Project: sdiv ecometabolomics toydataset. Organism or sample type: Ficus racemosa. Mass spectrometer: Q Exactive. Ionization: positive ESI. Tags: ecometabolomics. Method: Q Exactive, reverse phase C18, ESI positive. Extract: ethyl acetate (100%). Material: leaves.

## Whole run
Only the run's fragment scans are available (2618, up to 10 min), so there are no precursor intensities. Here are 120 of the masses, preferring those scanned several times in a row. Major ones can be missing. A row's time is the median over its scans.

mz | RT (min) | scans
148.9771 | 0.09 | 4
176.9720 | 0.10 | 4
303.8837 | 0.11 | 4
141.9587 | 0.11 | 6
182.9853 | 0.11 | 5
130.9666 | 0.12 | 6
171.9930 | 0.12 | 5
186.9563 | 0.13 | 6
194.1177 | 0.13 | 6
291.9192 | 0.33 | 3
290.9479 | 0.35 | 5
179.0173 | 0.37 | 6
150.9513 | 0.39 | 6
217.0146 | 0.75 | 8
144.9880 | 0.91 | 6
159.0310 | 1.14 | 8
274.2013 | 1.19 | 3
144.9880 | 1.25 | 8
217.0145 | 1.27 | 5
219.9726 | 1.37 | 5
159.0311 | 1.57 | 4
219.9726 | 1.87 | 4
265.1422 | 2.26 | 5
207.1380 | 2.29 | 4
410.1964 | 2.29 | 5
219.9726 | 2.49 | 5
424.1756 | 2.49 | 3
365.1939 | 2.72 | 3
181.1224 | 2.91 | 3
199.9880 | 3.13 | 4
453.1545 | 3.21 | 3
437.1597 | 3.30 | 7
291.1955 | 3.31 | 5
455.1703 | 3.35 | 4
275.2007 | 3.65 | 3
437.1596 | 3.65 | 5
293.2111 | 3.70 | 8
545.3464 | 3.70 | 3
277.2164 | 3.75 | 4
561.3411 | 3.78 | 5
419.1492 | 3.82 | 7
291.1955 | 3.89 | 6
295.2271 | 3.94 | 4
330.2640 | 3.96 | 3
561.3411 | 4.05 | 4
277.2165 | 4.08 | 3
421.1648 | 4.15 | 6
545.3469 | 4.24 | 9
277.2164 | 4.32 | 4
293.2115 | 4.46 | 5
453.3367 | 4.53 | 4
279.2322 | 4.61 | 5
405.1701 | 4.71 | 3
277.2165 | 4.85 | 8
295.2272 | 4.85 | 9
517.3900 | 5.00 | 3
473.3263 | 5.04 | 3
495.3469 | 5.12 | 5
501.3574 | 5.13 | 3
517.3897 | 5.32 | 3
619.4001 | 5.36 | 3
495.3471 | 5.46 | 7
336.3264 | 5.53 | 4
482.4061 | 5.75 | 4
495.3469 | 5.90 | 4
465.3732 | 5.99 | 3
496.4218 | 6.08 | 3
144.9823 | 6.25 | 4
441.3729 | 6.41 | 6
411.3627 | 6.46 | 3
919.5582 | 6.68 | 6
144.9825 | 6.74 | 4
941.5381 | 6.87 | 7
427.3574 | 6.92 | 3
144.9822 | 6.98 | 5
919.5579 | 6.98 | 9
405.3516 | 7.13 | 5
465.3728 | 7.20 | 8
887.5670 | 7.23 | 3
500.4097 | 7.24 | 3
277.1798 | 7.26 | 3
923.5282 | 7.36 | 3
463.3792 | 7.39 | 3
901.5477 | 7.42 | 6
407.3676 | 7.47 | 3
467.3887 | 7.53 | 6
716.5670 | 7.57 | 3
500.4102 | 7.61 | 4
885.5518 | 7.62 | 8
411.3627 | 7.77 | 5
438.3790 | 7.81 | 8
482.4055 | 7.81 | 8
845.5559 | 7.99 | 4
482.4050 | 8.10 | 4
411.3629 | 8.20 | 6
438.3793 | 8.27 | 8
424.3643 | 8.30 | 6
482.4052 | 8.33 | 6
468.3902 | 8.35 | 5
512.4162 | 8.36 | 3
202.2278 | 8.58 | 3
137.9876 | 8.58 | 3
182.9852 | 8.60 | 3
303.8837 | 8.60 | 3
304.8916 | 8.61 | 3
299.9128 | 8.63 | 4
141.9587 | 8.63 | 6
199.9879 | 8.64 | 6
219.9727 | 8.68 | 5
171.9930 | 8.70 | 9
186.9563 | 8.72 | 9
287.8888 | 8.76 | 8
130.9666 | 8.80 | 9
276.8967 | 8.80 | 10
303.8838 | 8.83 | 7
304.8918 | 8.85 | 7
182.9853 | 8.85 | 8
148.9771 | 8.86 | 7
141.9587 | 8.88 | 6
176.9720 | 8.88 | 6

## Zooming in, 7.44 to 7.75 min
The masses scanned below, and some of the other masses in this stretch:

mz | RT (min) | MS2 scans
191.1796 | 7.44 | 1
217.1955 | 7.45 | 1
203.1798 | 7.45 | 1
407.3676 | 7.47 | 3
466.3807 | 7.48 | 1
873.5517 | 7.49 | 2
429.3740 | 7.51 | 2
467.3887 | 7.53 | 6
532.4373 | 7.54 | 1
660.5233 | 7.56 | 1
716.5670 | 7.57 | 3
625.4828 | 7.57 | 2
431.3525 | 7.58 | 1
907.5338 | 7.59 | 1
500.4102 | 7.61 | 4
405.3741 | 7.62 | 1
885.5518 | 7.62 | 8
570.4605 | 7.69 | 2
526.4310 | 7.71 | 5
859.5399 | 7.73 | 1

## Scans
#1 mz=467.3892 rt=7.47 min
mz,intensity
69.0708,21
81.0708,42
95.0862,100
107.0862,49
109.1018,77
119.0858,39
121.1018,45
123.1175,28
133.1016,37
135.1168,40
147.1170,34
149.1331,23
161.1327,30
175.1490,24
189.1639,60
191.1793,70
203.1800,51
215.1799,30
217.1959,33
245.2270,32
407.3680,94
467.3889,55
The ion is C32H51O2+. Likely class: Prenol lipids.
Assigned peaks:
  69.0708 C5H9+
  81.0708 C6H9+
  95.0862 C7H11+
  107.0862 C8H11+
  109.1018 C8H13+
  119.0858 C9H11+
  123.1175 C9H15+
  135.1168 C10H15+
  147.1170 C11H15+
  149.1331 C11H17+
  161.1327 C12H17+
  175.1490 C13H19+
  189.1639 C14H21+
  191.1793 C14H23+
  203.1800 C15H23+
  215.1799 C16H23+
  217.1959 C16H25+
  245.2270 C18H29+
  407.3680 C30H47+
  467.3889 C32H51O2+ (precursor)

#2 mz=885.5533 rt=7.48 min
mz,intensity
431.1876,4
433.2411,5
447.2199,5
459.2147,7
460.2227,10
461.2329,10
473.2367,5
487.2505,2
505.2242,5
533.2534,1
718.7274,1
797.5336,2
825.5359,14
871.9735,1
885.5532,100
Best ion formula, uncertain: C55H73N4O6+.
Candidates for C55H72N4O6 [M+H]+, with the chance of each:
  0.21 Pheophytin-b, C=Cc1c(C)c2cc3nc(c4c5[nH]c(cc6nc(cc1[nH]2)C(C=O)=C6CC)c(C)c5C(=O)C4C(=O)OC)C(CCC(=O)OCC=C(C)CCCC(C)CCCC(C)CCCC(C)C)C3C
  0.04 C=CC1=C(C)C2=NC1=CC1=NC(=CC3=NC4=C(C5=NC(=C2)C(C)C5CCC(=O)OCC=C(C)CCCC(C)CCCC(C)CCCC(C)C)C(O)(C(=O)OC)C(=O)C4=C3C)C(CC)=C1C
  0.03 C=Cc1c(C)c2cc3nc(c4c5[nH]c(cc6nc(cc1[nH]2)C(C)=C6CC)c(C)c5C(=O)C4C(=O)OC)C(CCC(=O)OCC=C(C)CCCC(C)CCC(=O)C(C)CCCC(C)C)C3C (in silico)
  0.72 none of these
Assigned peaks:
  433.2411 C29H29N4+
  473.2367 C31H29N4O+
  505.2242 C31H29N4O3+
  825.5359 C53H69N4O4+
  885.5532 C55H73N4O6+ (precursor)

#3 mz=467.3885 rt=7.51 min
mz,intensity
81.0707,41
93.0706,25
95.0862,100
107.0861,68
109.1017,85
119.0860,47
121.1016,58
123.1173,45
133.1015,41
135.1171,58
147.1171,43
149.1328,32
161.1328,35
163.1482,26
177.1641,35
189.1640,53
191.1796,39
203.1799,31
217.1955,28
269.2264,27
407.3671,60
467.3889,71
The ion is C32H51O2+. Likely class: Prenol lipids.
Assigned peaks:
  81.0707 C6H9+
  93.0706 C7H9+
  95.0862 C7H11+
  107.0861 C8H11+
  109.1017 C8H13+
  119.0860 C9H11+
  123.1173 C9H15+
  135.1171 C10H15+
  147.1171 C11H15+
  149.1328 C11H17+
  161.1328 C12H17+
  163.1482 C12H19+
  177.1641 C13H21+
  189.1640 C14H21+
  191.1796 C14H23+
  203.1799 C15H23+
  217.1955 C16H25+
  467.3889 C32H51O2+ (precursor)

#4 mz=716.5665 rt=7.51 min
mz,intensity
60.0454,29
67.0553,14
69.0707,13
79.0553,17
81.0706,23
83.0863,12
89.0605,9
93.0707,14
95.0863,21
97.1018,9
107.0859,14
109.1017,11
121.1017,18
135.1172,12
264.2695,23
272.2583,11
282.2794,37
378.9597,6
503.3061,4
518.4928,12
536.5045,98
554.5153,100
The ion is C40H78NO9+.
Assigned peaks:
  60.0454 C2H6NO+
  67.0553 C5H7+
  69.0707 C5H9+
  79.0553 C6H7+
  81.0706 C6H9+
  83.0863 C6H11+
  93.0707 C7H9+
  95.0863 C7H11+
  97.1018 C7H13+
  107.0859 C8H11+
  109.1017 C8H13+
  135.1172 C10H15+
  264.2695 C18H34N+
  536.5045 C34H66NO3+
  554.5153 C34H68NO4+

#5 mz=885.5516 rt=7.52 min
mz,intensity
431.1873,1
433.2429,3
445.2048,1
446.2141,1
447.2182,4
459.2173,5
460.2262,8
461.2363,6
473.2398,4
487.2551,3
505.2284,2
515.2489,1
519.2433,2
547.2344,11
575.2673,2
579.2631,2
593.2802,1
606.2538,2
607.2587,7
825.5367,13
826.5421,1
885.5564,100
C55H73N4O6+; most likely C55H72N4O6 as [M+H]+. No structure assigned. Likely class: Tetrapyrroles and derivatives.
Candidates for C55H72N4O6 [M+H]+, with the chance of each:
  0.18 Pheophytin-b, C=Cc1c(C)c2cc3nc(c4c5[nH]c(cc6nc(cc1[nH]2)C(C=O)=C6CC)c(C)c5C(=O)C4C(=O)OC)C(CCC(=O)OCC=C(C)CCCC(C)CCCC(C)CCCC(C)C)C3C
  0.09 C=CC1=C(C)C2=NC1=CC1=NC(=CC3=NC4=C(C5=NC(=C2)C(C)C5CCC(=O)OCC=C(C)CCCC(C)CCCC(C)CCCC(C)C)C(O)(C(=O)OC)C(=O)C4=C3C)C(CC)=C1C
  0.08 CCC1=C(C)c2cc3[nH]c(cc4nc(c5c6[nH]c(cc1n2)c(C)c6C(O)=C5C(=O)OC)C(CCC(=O)OCC=C(C)CCCC(C)CCCC(C)CCCC(C)C)=C4C)c(C)c3C(C)=O
  0.05 C=CC1=C(C=O)c2cc3[nH]c(c4c5[nH]c(cc6nc(cc1n2)C(C)=C6CC)c(C)c5C(O)=C4C(=O)OC)C(CCC(=O)OCC=C(C)CCCC(C)CCCC(C)CCCC(C)C)C3C
  0.04 C=CC1=C(C)C2=NC1=CC1=NC(=CC3=NC4=C(C5=NC(=C2)C(C)C5CC(O)C(=O)OCC=C(C)CCCC(C)CCCC(C)CCCC(C)C)C(C(=O)OC)C(=O)C4=C3C)C(CC)=C1C
  0.56 none of these
Assigned peaks:
  433.2429 C31H31NO+•
  445.2048 C29H25N4O+
  446.2141 C31H28NO2+
  447.2182 C28H31O5+
  460.2262 C27H30N3O4+
  461.2363 C30H29N4O+
  505.2284 C33H31NO4+•
  515.2489 C35H33NO3+•
  519.2433 C34H33NO4+•
  575.2673 C35H35N4O4+
  579.2631 C34H35N4O5+
  607.2587 C35H35N4O6+
  825.5367 C53H69N4O4+
  885.5564 C55H73N4O6+ (precursor)

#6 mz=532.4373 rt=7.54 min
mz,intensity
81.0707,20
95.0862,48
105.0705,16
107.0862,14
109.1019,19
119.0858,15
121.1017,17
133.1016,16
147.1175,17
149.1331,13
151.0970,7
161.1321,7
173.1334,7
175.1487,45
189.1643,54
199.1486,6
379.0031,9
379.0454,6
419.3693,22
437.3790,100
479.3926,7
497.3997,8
Best ion formula, uncertain: C33H58NO4+.
Assigned peaks:
  81.0707 C6H9+
  95.0862 C7H11+
  105.0705 C8H9+
  107.0862 C8H11+
  109.1019 C8H13+
  119.0858 C9H11+
  147.1175 C11H15+
  149.1331 C11H17+
  151.0970 C6H15O4+
  173.1334 C13H17+
  175.1487 C13H19+
  189.1643 C14H21+
  199.1486 C15H19+
  419.3693 C31H47+
  437.3790 C31H49O+
  497.3997 C33H53O3+

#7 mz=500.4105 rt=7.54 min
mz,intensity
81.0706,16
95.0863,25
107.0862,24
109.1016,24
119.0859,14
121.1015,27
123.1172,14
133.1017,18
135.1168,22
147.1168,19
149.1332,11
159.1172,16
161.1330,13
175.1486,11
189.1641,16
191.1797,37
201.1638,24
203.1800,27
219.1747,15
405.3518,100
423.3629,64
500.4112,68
C32H54NO3+; most likely C32H50O3 as [M+NH4]+. No structure assigned. Likely class: Prenol lipids.
Assigned peaks:
  81.0706 C6H9+
  95.0863 C7H11+
  107.0862 C8H11+
  109.1016 C8H13+
  119.0859 C9H11+
  123.1172 C9H15+
  135.1168 C10H15+
  147.1168 C11H15+
  149.1332 C11H17+
  159.1172 C12H15+
  161.1330 C12H17+
  175.1486 C13H19+
  189.1641 C14H21+
  191.1797 C14H23+
  201.1638 C15H21+
  203.1800 C15H23+
  219.1747 C15H23O+
  423.3629 C30H47O+
  500.4112 C32H54NO3+ (precursor)

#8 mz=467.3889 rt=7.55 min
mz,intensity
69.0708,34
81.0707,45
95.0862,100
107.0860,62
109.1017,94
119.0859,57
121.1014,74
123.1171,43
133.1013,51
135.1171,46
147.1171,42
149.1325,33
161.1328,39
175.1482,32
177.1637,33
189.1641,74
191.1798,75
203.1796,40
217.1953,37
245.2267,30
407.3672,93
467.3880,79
The ion is C32H51O2+.
Assigned peaks:
  69.0708 C5H9+
  81.0707 C6H9+
  95.0862 C7H11+
  107.0860 C8H11+
  109.1017 C8H13+
  119.0859 C9H11+
  123.1171 C9H15+
  135.1171 C10H15+
  147.1171 C11H15+
  149.1325 C11H17+
  161.1328 C12H17+
  175.1482 C13H19+
  177.1637 C13H21+
  189.1641 C14H21+
  191.1798 C14H23+
  203.1796 C15H23+
  217.1953 C16H25+
  245.2267 C18H29+
  467.3880 C32H51O2+ (precursor)

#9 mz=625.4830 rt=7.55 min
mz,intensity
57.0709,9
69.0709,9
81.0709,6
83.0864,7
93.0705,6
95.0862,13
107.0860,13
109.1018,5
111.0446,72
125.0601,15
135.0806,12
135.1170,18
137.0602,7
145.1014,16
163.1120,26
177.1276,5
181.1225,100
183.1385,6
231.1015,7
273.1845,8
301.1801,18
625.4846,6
C40H65O5+; most likely C40H64O5 as [M+H]+. No structure assigned. Likely class: Prenol lipids. This scan alone may not settle the call.
Assigned peaks:
  57.0709 C4H9+
  69.0709 C5H9+
  81.0709 C6H9+
  83.0864 C6H11+
  93.0705 C7H9+
  95.0862 C7H11+
  107.0860 C8H11+
  109.1018 C8H13+
  111.0446 C6H7O2+
  125.0601 C7H9O2+
  135.0806 C9H11O+
  135.1170 C10H15+
  137.0602 C8H9O2+
  145.1014 C11H13+
  163.1120 C11H15O+
  177.1276 C12H17O+
  181.1225 C11H17O2+
  183.1385 C11H19O2+
  625.4846 C40H65O5+ (precursor)

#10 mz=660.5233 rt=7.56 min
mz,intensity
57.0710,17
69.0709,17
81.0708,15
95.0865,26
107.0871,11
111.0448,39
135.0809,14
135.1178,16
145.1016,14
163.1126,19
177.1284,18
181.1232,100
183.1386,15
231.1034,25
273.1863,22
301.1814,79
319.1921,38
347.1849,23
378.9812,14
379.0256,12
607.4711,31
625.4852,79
Best ion formula, uncertain: C40H70NO6+.
Candidates for C40H66O6 [M+NH4]+, with the chance of each:
  0.11 Cc1c(C)c2c(c(C)c1OCC(=O)CC(CCC(=O)C(C)C)C(=O)O)CCC(C)(CCCC(C)CCCC(C)CCCC(C)C)O2
  0.89 none of these
Assigned peaks:
  57.0710 C4H9+
  69.0709 C5H9+
  81.0708 C6H9+
  95.0865 C7H11+
  111.0448 C6H7O2+
  135.0809 C9H11O+
  135.1178 C10H15+
  145.1016 C11H13+
  163.1126 C11H15O+
  177.1284 C12H17O+
  181.1232 C11H17O2+
  183.1386 C11H19O2+
  231.1034 C14H15O3+
  273.1863 C18H25O2+
  301.1814 C19H25O3+
  319.1921 C19H27O4+
  625.4852 C40H65O5+

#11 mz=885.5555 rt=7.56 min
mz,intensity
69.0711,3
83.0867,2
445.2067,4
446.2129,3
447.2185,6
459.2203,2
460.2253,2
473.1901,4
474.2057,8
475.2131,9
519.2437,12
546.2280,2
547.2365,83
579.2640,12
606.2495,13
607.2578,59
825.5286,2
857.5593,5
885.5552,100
Tentatively Pheophytin-b, C=Cc1c(C)c2cc3nc(c4c5[nH]c(cc6nc(cc1[nH]2)C(C=O)=C6CC)c(C)c5C(=O)C4C(=O)OC)C(CCC(=O)OCC=C(C)CCCC(C)CCCC(C)CCCC(C)C)C3C or a related isomer (C55H72N4O6, [M+H]+).
Assigned peaks:
  475.2131 C29H31O6+
  519.2437 C34H33NO4+•
  547.2365 C33H31N4O4+
  579.2640 C34H35N4O5+
  606.2495 C35H34N4O6+•
  607.2578 C35H35N4O6+
  857.5593 C54H73N4O5+
  885.5552 C55H73N4O6+ (precursor)

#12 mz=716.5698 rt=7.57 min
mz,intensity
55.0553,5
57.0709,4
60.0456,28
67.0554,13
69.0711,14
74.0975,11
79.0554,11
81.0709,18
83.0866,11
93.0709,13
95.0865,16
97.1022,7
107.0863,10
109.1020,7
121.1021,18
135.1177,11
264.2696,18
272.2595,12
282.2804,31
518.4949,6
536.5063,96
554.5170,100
The ion is C40H78NO9+. Likely class: Sphingolipids.
Assigned peaks:
  55.0553 C4H7+
  57.0709 C4H9+
  60.0456 C2H6NO+
  67.0554 C5H7+
  69.0711 C5H9+
  74.0975 C4H12N+
  79.0554 C6H7+
  81.0709 C6H9+
  83.0866 C6H11+
  93.0709 C7H9+
  95.0865 C7H11+
  97.1022 C7H13+
  107.0863 C8H11+
  109.1020 C8H13+
  135.1177 C10H15+
  264.2696 C18H34N+
  272.2595 C16H34NO2+
  282.2804 C18H36NO+
  518.4949 C34H64NO2+
  536.5063 C34H66NO3+
  554.5170 C34H68NO4+

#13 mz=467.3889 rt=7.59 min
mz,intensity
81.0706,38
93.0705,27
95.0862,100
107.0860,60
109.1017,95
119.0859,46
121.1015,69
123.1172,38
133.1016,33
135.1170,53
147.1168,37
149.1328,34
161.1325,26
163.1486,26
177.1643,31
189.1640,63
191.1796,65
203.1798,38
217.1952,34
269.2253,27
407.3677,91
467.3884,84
The ion is C32H51O2+. Likely class: Prenol lipids.
Assigned peaks:
  81.0706 C6H9+
  93.0705 C7H9+
  95.0862 C7H11+
  107.0860 C8H11+
  109.1017 C8H13+
  119.0859 C9H11+
  123.1172 C9H15+
  135.1170 C10H15+
  147.1168 C11H15+
  149.1328 C11H17+
  161.1325 C12H17+
  163.1486 C12H19+
  177.1643 C13H21+
  189.1640 C14H21+
  191.1796 C14H23+
  203.1798 C15H23+
  217.1952 C16H25+
  407.3677 C30H47+
  467.3884 C32H51O2+ (precursor)

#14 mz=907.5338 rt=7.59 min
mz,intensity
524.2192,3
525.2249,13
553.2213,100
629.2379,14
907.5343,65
Appears at about the same time as scan 11, and the two masses fit one molecule, C55H72N4O6, as [M+H]+ there and [M+Na]+ here. So this ion is probably C55H72N4NaO6+.
Assigned peaks:
  525.2249 C29H32N3NaO5+•
  629.2379 C35H34N4NaO6+
  907.5343 C55H72N4NaO6+ (precursor)

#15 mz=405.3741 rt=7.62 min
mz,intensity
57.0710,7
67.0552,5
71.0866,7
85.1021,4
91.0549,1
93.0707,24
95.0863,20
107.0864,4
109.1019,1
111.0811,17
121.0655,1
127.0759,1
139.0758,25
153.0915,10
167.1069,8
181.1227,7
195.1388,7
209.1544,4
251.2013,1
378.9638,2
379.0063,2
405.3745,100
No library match. Tentative formulas, best first: C27H49O2+ 0.43. By mass alone: 127.0759 C7H11O2+, 121.0655 C8H9O+, 111.0811 C7H11O+, 109.1019 C8H13+, 107.0864 C8H11+, 95.0863 C7H11+, 93.0707 C7H9+, 91.0549 C7H7+.

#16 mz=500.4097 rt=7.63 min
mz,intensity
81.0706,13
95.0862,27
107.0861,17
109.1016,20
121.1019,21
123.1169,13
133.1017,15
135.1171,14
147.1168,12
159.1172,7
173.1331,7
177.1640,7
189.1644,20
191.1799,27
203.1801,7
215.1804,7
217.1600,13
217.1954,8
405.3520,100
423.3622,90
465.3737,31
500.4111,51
C32H54NO3+; most likely C32H50O3 as [M+NH4]+. No structure assigned.
Assigned peaks:
  81.0706 C6H9+
  95.0862 C7H11+
  107.0861 C8H11+
  109.1016 C8H13+
  123.1169 C9H15+
  135.1171 C10H15+
  147.1168 C11H15+
  159.1172 C12H15+
  173.1331 C13H17+
  177.1640 C13H21+
  189.1644 C14H21+
  191.1799 C14H23+
  203.1801 C15H23+
  215.1804 C16H23+
  217.1600 C15H21O+
  217.1954 C16H25+
  405.3520 C30H45+
  465.3737 C32H49O2+
  500.4111 C32H54NO3+ (precursor)

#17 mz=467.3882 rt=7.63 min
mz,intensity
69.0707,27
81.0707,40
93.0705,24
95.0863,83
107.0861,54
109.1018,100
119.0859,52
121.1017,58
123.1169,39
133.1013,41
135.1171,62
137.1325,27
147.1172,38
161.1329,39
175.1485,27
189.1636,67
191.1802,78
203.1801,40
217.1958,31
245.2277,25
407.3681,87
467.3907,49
The ion is C32H51O2+. Likely class: Prenol lipids.
Assigned peaks:
  69.0707 C5H9+
  81.0707 C6H9+
  93.0705 C7H9+
  95.0863 C7H11+
  107.0861 C8H11+
  109.1018 C8H13+
  119.0859 C9H11+
  123.1169 C9H15+
  135.1171 C10H15+
  137.1325 C10H17+
  147.1172 C11H15+
  161.1329 C12H17+
  175.1485 C13H19+
  191.1802 C14H23+
  203.1801 C15H23+
  217.1958 C16H25+
  245.2277 C18H29+
  407.3681 C30H47+
  467.3907 C32H51O2+ (precursor)

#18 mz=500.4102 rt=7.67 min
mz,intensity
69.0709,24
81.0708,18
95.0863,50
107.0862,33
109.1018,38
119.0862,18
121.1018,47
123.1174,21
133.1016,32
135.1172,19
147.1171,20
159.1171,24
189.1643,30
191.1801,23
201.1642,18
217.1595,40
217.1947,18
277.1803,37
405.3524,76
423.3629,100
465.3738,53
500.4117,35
C32H54NO3+; most likely C32H50O3 as [M+NH4]+. No structure assigned. Likely class: Prenol lipids.
Assigned peaks:
  69.0709 C5H9+
  81.0708 C6H9+
  95.0863 C7H11+
  107.0862 C8H11+
  109.1018 C8H13+
  119.0862 C9H11+
  123.1174 C9H15+
  135.1172 C10H15+
  147.1171 C11H15+
  159.1171 C12H15+
  189.1643 C14H21+
  191.1801 C14H23+
  201.1642 C15H21+
  217.1595 C15H21O+
  277.1803 C17H25O3+
  405.3524 C30H45+
  423.3629 C30H47O+
  465.3738 C32H49O2+
  500.4117 C32H54NO3+ (precursor)

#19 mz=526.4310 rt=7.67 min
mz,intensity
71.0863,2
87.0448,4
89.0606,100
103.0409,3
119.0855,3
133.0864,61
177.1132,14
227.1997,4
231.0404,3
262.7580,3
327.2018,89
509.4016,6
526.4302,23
C27H60NO8+; most likely C27H56O8 as [M+NH4]+. No structure assigned. Likely class: Organooxygen compounds.
Candidates for C27H56O8 [M+NH4]+, with the chance of each:
  0.19 CCCCCCCCCCCCCOCCOCCOCCOCCOCCOCCOCCO
  0.10 CCCCCCCCCCCC(C)OCCOCCOCCOCCOCCOCCOCCO (in silico)
  0.71 none of these
Assigned peaks:
  327.2018 C14H31O8+
  526.4302 C27H60NO8+ (precursor)

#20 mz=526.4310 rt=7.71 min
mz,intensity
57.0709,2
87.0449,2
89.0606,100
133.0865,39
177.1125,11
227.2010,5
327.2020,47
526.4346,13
C27H60NO8+; most likely C27H56O8 as [M+NH4]+. No structure assigned. Likely class: Organooxygen compounds.
Candidates for C27H56O8 [M+NH4]+, with the chance of each:
  0.19 CCCCCCCCCCCCCOCCOCCOCCOCCOCCOCCOCCO
  0.10 CCCCCCCCCCCC(C)OCCOCCOCCOCCOCCOCCOCCO (in silico)
  0.71 none of these
Assigned peaks:
  227.2010 C14H27O2+
  327.2020 C14H31O8+
  526.4346 C27H60NO8+ (precursor)

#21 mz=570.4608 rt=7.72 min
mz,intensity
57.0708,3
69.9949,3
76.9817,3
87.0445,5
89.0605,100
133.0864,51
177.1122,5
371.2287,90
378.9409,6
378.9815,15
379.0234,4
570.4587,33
C29H64NO9+; most likely C29H60O9 as [M+NH4]+. No structure assigned. Likely class: Organooxygen compounds.
Candidates for C29H60O9 [M+NH4]+, with the chance of each:
  0.26 CCCCCCCCCCCC(C)OCCOCCOCCOCCOCCOCCOCCOCCO
  0.14 CCCCCCCCCCCCCOCCOCCOCCOCCOCCOCCOCCOCCO
  0.04 CCCCCCCCCCC(CC)OCCOCCOCCOCCOCCOCCOCCOCCO (in silico)
  0.03 CCCCCCC(CCCCCC)OCCOCCOCCOCCOCCOCCOCCOCCO (in silico)
  0.53 none of these
Assigned peaks:
  87.0445 C4H7O2+
  89.0605 C4H9O2+
  177.1122 C8H17O4+
  371.2287 C16H35O9+
  570.4587 C29H64NO9+ (precursor)

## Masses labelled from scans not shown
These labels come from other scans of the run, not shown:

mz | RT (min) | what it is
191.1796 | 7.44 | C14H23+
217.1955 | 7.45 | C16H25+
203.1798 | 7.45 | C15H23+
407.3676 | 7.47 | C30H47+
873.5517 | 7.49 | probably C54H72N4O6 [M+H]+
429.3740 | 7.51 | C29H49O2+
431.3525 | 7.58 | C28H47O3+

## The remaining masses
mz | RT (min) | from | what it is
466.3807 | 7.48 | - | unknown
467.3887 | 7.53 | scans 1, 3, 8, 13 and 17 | C32H51O2+
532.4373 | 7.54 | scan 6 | tentatively C33H58NO4+
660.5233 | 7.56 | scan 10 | tentatively C40H70NO6+
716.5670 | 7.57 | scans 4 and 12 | C40H78NO9+
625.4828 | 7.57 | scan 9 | probably C40H64O5 [M+H]+
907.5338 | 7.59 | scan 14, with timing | probably [M+Na]+ of the molecule that gives 885.5518 (tentatively Pheophytin-b or an isomer)
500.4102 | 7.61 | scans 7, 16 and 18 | probably C32H50O3 [M+NH4]+
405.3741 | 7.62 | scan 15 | unknown
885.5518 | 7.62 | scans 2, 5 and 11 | tentatively Pheophytin-b or an isomer, C55H72N4O6 [M+H]+
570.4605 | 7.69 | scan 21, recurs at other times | probably C29H60O9 [M+NH4]+ (perhaps background, or a peak's tail)
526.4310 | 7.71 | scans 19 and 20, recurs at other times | probably C27H56O8 [M+NH4]+ (perhaps background, or a peak's tail)
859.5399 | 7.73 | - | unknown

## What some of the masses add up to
- At 7.62 min, 2 masses probably come from one molecule, tentatively Pheophytin-b or an isomer (C55H72N4O6): 885.5518 [M+H]+ and 907.5338 [M+Na]+.